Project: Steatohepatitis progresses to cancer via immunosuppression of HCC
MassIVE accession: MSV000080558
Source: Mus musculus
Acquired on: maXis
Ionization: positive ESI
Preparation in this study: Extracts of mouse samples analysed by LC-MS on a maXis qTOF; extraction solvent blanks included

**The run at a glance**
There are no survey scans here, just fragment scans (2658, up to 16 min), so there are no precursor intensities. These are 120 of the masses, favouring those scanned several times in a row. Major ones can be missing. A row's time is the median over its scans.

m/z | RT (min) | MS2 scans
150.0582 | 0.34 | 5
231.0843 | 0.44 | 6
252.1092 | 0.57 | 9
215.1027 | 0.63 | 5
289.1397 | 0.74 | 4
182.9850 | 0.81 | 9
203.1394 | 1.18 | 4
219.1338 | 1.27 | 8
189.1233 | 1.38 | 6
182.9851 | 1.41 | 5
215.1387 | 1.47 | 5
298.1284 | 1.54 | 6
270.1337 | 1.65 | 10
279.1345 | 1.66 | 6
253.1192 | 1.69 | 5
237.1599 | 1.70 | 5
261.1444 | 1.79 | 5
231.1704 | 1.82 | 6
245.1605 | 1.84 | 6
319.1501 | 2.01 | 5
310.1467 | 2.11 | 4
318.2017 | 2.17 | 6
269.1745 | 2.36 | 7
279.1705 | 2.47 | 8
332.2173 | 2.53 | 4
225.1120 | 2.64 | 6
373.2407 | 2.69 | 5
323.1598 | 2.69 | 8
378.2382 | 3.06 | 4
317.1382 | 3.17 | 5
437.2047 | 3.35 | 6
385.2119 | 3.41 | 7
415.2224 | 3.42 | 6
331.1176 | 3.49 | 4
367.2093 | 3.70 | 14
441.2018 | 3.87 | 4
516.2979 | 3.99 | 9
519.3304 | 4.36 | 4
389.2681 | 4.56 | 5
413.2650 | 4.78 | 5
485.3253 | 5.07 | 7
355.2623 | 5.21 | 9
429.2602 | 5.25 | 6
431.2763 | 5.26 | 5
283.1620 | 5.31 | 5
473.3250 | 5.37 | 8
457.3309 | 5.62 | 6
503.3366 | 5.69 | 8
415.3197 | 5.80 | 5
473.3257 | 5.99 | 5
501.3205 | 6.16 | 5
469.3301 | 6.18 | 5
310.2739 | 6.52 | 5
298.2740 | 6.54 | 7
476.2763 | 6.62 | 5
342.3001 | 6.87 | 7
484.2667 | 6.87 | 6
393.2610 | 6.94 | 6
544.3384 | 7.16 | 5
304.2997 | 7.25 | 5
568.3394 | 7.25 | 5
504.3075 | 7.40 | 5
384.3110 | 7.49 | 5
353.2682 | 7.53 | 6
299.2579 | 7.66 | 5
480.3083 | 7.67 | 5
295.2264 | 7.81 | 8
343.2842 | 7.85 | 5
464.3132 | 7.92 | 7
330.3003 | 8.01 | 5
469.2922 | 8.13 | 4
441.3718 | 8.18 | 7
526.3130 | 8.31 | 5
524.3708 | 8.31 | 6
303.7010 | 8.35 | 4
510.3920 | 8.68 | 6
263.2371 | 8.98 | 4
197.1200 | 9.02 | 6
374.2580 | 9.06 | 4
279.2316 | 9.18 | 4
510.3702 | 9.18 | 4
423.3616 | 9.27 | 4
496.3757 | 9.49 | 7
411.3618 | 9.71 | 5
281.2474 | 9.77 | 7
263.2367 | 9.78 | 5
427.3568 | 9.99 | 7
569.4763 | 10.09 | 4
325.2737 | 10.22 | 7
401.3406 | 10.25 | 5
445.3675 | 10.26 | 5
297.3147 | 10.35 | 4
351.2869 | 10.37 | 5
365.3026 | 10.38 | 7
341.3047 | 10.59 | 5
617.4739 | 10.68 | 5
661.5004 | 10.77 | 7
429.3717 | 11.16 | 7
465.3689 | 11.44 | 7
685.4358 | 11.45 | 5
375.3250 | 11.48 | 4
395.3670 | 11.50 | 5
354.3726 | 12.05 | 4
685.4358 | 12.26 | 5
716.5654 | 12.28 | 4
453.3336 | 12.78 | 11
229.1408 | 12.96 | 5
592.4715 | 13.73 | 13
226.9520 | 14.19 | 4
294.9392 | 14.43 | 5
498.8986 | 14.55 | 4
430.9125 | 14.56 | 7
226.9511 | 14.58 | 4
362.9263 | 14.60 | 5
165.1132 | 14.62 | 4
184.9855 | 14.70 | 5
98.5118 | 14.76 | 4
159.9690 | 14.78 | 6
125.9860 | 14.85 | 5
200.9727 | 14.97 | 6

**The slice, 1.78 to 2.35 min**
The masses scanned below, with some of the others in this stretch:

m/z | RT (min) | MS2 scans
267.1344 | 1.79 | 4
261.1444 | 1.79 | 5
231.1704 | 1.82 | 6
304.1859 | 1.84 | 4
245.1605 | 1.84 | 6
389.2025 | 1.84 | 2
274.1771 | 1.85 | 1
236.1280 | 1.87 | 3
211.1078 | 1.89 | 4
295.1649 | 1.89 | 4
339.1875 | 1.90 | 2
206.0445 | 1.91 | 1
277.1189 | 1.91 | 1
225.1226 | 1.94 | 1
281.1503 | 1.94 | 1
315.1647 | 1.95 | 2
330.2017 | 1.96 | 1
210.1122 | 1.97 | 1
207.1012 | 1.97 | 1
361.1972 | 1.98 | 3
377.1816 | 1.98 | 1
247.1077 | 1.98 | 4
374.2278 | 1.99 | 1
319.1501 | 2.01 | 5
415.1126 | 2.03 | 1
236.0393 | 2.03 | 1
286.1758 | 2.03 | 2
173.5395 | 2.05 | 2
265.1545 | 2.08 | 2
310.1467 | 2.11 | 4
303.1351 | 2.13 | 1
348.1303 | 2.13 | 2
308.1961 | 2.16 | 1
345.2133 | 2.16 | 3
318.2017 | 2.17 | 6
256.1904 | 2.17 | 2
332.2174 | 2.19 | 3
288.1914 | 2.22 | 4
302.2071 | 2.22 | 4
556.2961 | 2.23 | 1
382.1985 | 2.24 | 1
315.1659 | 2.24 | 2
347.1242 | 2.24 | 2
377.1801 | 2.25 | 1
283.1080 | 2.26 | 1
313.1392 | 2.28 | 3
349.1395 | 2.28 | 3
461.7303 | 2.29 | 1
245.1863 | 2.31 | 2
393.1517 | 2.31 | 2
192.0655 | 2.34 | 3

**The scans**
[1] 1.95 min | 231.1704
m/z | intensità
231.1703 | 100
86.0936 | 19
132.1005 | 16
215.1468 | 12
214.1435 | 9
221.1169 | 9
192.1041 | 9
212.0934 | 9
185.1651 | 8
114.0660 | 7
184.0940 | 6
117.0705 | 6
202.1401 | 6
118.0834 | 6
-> Tentative composition C11H23N2O3+.

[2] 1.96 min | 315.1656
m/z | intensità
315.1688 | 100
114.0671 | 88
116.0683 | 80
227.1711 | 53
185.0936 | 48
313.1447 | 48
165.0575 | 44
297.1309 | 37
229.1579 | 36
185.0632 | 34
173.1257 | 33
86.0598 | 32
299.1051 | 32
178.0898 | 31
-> By mass alone: 86.0598 C4H8NO+.

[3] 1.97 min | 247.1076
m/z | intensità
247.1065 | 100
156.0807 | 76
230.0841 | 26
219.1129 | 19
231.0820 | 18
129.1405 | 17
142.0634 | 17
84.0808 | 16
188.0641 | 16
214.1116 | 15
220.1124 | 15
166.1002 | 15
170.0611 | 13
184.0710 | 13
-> The ion is C13H15N2O3+.

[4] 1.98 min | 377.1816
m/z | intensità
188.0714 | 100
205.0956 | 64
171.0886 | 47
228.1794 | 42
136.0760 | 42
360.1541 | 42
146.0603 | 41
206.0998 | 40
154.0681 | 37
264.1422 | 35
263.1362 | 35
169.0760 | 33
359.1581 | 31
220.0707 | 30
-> Tentative composition C18H25N4O5+.

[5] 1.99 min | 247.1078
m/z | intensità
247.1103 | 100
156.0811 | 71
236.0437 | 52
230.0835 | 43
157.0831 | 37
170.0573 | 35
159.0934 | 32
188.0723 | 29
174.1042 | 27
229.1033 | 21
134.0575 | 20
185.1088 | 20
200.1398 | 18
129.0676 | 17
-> By mass alone: 156.0811 C11H10N+.

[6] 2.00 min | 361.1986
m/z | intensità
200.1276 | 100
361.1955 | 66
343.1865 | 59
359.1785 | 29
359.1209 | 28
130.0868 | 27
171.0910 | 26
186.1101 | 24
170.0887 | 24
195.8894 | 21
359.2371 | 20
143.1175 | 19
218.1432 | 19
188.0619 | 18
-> By mass alone: 171.0910 C11H11N2+, 130.0868 C6H12NO2+.

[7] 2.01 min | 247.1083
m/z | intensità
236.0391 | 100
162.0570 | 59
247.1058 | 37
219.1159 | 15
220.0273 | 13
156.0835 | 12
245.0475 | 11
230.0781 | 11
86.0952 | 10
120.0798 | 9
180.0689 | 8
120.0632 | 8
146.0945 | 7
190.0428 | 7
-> Tentative composition C13H15N2O3+. A better scan would help confirm this. Much of the strong signal is not assigned to this ion.

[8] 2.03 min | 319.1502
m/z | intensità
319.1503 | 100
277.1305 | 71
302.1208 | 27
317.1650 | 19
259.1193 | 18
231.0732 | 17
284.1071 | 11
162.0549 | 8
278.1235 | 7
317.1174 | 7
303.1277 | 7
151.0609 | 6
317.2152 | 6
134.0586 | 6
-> Tentative composition C14H19N6O3+. A better scan would help confirm this. Confidence 0.73.
Peaks:
  151.0609 = C6H7N4O+
  162.0549 = C9H8NO2+
  259.1193 = C13H15N4O2+ (loss of CH4N2O)
  277.1305 = C13H17N4O3+ (loss of CH2N2)
  319.1503 = C14H19N6O3+ precursor

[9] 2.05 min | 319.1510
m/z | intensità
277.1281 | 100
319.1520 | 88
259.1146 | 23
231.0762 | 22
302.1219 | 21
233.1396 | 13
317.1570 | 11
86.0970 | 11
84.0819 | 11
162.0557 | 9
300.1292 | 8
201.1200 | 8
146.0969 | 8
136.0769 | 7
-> Tentative composition C14H19N6O3+. A better scan would help confirm this.

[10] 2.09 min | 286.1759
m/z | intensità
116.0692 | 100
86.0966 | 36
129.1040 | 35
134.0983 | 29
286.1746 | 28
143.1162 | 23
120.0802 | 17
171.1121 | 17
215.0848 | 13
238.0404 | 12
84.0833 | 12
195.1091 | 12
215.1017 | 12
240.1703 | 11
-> C13H24N3O4+; most likely C13H23N3O4 as [M+H]+. No structure assigned.

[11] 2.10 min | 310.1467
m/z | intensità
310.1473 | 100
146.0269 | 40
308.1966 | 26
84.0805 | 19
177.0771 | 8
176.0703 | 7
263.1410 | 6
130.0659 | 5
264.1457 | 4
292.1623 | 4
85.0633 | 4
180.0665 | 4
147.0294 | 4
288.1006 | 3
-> C16H24NO3S+; most likely C16H23NO3S as [M+H]+. No structure assigned. A better scan would help confirm this. Confidence 0.72.
Peaks:
  84.0805 = C5H10N+
  130.0659 = C9H8N+
  146.0269 = C5H8NO2S+
  176.0703 = C10H10NO2+
  180.0665 = C9H10NO3+
  310.1473 = C16H24NO3S+ precursor

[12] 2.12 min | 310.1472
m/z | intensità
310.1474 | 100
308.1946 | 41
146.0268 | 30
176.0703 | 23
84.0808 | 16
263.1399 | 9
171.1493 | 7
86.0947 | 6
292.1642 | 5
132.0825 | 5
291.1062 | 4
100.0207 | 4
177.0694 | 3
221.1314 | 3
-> Tentative composition C16H24NO3S+. A better scan would help confirm this.

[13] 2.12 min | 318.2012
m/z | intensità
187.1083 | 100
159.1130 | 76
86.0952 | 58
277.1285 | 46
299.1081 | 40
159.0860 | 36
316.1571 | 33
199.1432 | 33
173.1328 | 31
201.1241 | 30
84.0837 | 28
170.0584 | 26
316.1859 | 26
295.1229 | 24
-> Tentative composition C14H28N3O5+. A better scan would help confirm this.

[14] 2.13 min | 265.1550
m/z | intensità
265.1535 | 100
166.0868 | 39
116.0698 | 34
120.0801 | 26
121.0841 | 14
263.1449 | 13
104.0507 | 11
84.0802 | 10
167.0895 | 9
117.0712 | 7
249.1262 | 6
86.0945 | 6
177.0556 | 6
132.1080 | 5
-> Tentative composition C14H21N2O3+. Confidence 0.60. Likely class: Carboxylic acids and derivatives.
Peaks:
  84.0802 = C5H10N+
  116.0698 = C5H10NO2+
  120.0801 = C8H10N+
  166.0868 = C9H12NO2+ (loss of C5H9NO)
  177.0556 = C10H9O3+ (loss of C4H12N2)
  265.1535 = C14H21N2O3+ precursor
Ranked candidates for C14H20N2O3 [M+H]+:
  2-(5-aminopentanoylamino)-3-phenylpropanoic acid, NCCCCC(=O)NC(Cc1ccccc1)C(=O)O 0.19
  2-[3-(ethylamino)propanoylamino]-3-phenylpropanoic acid, CCNCCC(=O)NC(Cc1ccccc1)C(=O)O 0.06
  Valylphenylalanine, CC(C)C(N)C(=O)NC(Cc1ccccc1)C(=O)O 0.05
  not listed 0.70

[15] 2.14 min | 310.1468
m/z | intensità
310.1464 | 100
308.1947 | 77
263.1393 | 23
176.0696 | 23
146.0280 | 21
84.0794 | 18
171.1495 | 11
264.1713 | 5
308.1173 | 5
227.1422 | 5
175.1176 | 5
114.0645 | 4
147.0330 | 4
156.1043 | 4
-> Tentative composition C16H24NO3S+. A better scan would help confirm this.

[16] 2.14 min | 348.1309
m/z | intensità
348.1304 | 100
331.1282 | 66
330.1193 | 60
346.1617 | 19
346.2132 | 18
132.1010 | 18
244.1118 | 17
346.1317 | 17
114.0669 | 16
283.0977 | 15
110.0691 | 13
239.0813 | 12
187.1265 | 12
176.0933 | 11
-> No confident match or formula.

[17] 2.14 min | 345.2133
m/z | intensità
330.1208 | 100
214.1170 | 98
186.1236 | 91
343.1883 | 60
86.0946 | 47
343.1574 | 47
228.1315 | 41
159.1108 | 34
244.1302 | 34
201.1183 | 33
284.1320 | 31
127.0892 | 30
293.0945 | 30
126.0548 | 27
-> By mass alone: 126.0548 C6H8NO2+.

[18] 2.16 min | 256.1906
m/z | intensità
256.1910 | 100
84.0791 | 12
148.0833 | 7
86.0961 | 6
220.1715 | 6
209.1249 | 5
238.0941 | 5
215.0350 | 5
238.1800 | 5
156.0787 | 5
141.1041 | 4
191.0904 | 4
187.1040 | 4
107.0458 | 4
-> Tentative composition C14H26NO3+.

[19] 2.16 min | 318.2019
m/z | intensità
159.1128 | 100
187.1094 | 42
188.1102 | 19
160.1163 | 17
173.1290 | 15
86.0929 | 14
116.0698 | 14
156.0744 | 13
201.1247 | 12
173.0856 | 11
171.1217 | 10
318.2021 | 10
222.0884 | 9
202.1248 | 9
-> C14H28N3O5+; most likely C14H27N3O5 as [M+H]+. No structure assigned.

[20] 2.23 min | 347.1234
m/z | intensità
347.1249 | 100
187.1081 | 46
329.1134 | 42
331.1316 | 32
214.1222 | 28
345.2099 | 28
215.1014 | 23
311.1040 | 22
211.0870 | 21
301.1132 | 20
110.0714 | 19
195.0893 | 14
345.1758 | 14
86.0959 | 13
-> Tentative composition C17H19N2O6+.

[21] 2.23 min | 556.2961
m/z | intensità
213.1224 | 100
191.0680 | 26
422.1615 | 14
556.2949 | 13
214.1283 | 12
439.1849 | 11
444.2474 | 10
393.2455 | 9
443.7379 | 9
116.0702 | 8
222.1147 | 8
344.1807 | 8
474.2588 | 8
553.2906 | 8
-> C25H42N5O9+; most likely C25H41N5O9 as [M+H]+. No structure assigned. A better scan would help confirm this. Confidence 0.74.
Peaks:
  116.0702 = C5H10NO2+
  191.0680 = C9H9N3O2+•
  213.1224 = C8H15N5O2+•
  344.1807 = C15H26N3O6+
  556.2949 = C25H42N5O9+ precursor

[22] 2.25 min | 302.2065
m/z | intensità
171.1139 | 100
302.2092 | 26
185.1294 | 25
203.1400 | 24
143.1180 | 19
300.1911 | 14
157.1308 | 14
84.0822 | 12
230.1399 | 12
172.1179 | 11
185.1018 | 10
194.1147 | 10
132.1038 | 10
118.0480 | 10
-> The ion is C14H28N3O4+. A better scan would help confirm this.

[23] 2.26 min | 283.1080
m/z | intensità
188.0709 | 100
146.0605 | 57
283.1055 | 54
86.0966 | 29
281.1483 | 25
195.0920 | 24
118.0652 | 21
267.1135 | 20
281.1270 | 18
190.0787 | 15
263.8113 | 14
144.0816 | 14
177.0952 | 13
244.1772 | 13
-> By mass alone: 118.0652 C8H8N+, 86.0966 C5H12N+. Possible markers: 86.0966 (leucine or isoleucine immonium). Ranked ion formulas (unconfirmed): C16H15N2O3+, score 0.34.

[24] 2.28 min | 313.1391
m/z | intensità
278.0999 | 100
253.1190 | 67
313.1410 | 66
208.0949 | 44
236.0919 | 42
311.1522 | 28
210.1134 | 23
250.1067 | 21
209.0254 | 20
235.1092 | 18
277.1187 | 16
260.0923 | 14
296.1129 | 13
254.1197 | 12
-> Tentative composition C14H21N2O6+. A better scan would help confirm this. Confidence 0.76.
Peaks:
  210.1134 = C11H16NO3+
  236.0919 = C12H14NO4+ (loss of C2H7NO2)
  250.1067 = C13H16NO4+ (loss of CH5NO2)
  253.1190 = C12H17N2O4+ (loss of C2H4O2)
  260.0923 = C14H14NO4+ (loss of 2 H2O + NH3)
  277.1187 = C14H17N2O4+ (loss of 2 H2O)
  296.1129 = C14H18NO6+ (loss of NH3)
  313.1410 = C14H21N2O6+ precursor

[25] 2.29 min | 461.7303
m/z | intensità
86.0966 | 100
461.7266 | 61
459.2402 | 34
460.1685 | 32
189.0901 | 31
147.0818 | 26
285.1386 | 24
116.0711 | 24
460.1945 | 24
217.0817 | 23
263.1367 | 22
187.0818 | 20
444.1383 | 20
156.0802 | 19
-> By mass alone: 156.0802 C11H10N+, 116.0711 C5H10NO2+, 86.0966 C5H12N+. Possible markers: 86.0966 (leucine or isoleucine immonium).

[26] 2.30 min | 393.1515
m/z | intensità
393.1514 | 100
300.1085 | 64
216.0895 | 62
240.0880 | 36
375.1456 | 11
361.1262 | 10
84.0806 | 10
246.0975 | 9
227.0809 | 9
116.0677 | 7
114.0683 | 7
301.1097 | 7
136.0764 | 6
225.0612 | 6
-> [M+H]+ of C16H20N6O6; best candidate, uncertain: COC(=O)NC(C(=O)OC)C(O)Cc1c(C)nc2n(C)c3nc[nH]c3c(=O)n12. Confidence 0.60.
Peaks:
  84.0806 = C5H10N+
  136.0764 = C8H10NO+
  216.0895 = C12H12N2O2+•
  225.0612 = C8H9N4O4+
  227.0809 = C13H11N2O2+
  240.0880 = C12H10N5O+
  246.0975 = C10H16NO6+
  300.1085 = C14H14N5O3+ (loss of C2H7NO3)
  361.1262 = C15H17N6O5+ (loss of CH4O)
  393.1514 = C16H21N6O6+ precursor
Ranked candidates for C16H20N6O6 [M+H]+:
  COC(=O)NC(C(=O)OC)C(O)Cc1c(C)nc2n(C)c3nc[nH]c3c(=O)n12 0.60
  COC(=O)NC(CC(O)c1c(C)nc2n(C)c3nc[nH]c3c(=O)n12)C(=O)OC (in silico) 0.03
  not listed 0.37

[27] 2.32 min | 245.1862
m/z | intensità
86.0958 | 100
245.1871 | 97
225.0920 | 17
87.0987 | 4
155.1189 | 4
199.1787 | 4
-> C12H25N2O3+; most likely C12H24N2O3 as [M+H]+. No structure assigned. Confidence 0.92. Likely class: Carboxylic acids and derivatives. A better scan would help confirm this.
Peaks:
  86.0958 = C5H12N+
  245.1871 = C12H25N2O3+ precursor

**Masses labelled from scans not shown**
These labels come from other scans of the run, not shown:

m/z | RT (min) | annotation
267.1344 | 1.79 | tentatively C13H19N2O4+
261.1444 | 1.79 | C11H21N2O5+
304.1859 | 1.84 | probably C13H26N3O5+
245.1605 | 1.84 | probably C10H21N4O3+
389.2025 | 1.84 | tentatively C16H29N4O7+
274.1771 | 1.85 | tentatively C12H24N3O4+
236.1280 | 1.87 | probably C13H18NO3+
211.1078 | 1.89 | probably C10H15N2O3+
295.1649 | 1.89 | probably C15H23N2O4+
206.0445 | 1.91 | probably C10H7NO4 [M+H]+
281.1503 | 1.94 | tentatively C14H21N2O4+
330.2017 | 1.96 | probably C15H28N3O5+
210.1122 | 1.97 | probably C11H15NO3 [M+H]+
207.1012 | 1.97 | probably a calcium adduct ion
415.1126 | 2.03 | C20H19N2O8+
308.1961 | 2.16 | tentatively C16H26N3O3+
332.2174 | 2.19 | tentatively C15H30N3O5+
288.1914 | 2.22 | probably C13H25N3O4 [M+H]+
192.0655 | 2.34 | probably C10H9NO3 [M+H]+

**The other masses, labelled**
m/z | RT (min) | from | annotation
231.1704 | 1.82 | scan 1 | tentatively C11H23N2O3+
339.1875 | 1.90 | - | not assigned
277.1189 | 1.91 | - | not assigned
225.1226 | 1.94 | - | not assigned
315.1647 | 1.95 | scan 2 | not assigned
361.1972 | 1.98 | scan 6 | not assigned
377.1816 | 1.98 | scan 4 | tentatively C18H25N4O5+
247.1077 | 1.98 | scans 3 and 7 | probably C13H15N2O3+
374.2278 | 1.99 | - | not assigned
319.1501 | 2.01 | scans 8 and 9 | tentatively C14H19N6O3+
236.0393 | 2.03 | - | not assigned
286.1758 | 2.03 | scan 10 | probably C13H23N3O4 [M+H]+
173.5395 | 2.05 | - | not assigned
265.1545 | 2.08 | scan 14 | tentatively C14H21N2O3+
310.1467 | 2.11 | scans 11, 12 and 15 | probably C16H23NO3S [M+H]+
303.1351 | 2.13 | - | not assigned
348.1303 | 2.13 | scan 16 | not assigned
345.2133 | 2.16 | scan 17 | not assigned
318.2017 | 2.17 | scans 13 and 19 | probably C14H27N3O5 [M+H]+
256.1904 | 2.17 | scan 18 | tentatively C14H26NO3+
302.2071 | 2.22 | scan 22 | probably C14H28N3O4+
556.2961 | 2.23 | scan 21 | probably C25H41N5O9 [M+H]+
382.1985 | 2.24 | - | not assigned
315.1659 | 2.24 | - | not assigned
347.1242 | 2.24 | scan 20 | tentatively C17H19N2O6+
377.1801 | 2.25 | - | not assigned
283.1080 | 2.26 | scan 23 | not assigned
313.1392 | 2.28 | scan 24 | tentatively C14H21N2O6+
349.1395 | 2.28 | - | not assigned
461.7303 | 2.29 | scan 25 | not assigned
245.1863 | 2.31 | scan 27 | probably C12H24N2O3 [M+H]+
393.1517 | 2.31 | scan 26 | tentatively COC(=O)NC(C(=O)OC)C(O)Cc1c(C)nc2n(C)c3nc[nH]c3c(=O)n12, C16H20N6O6 [M+H]+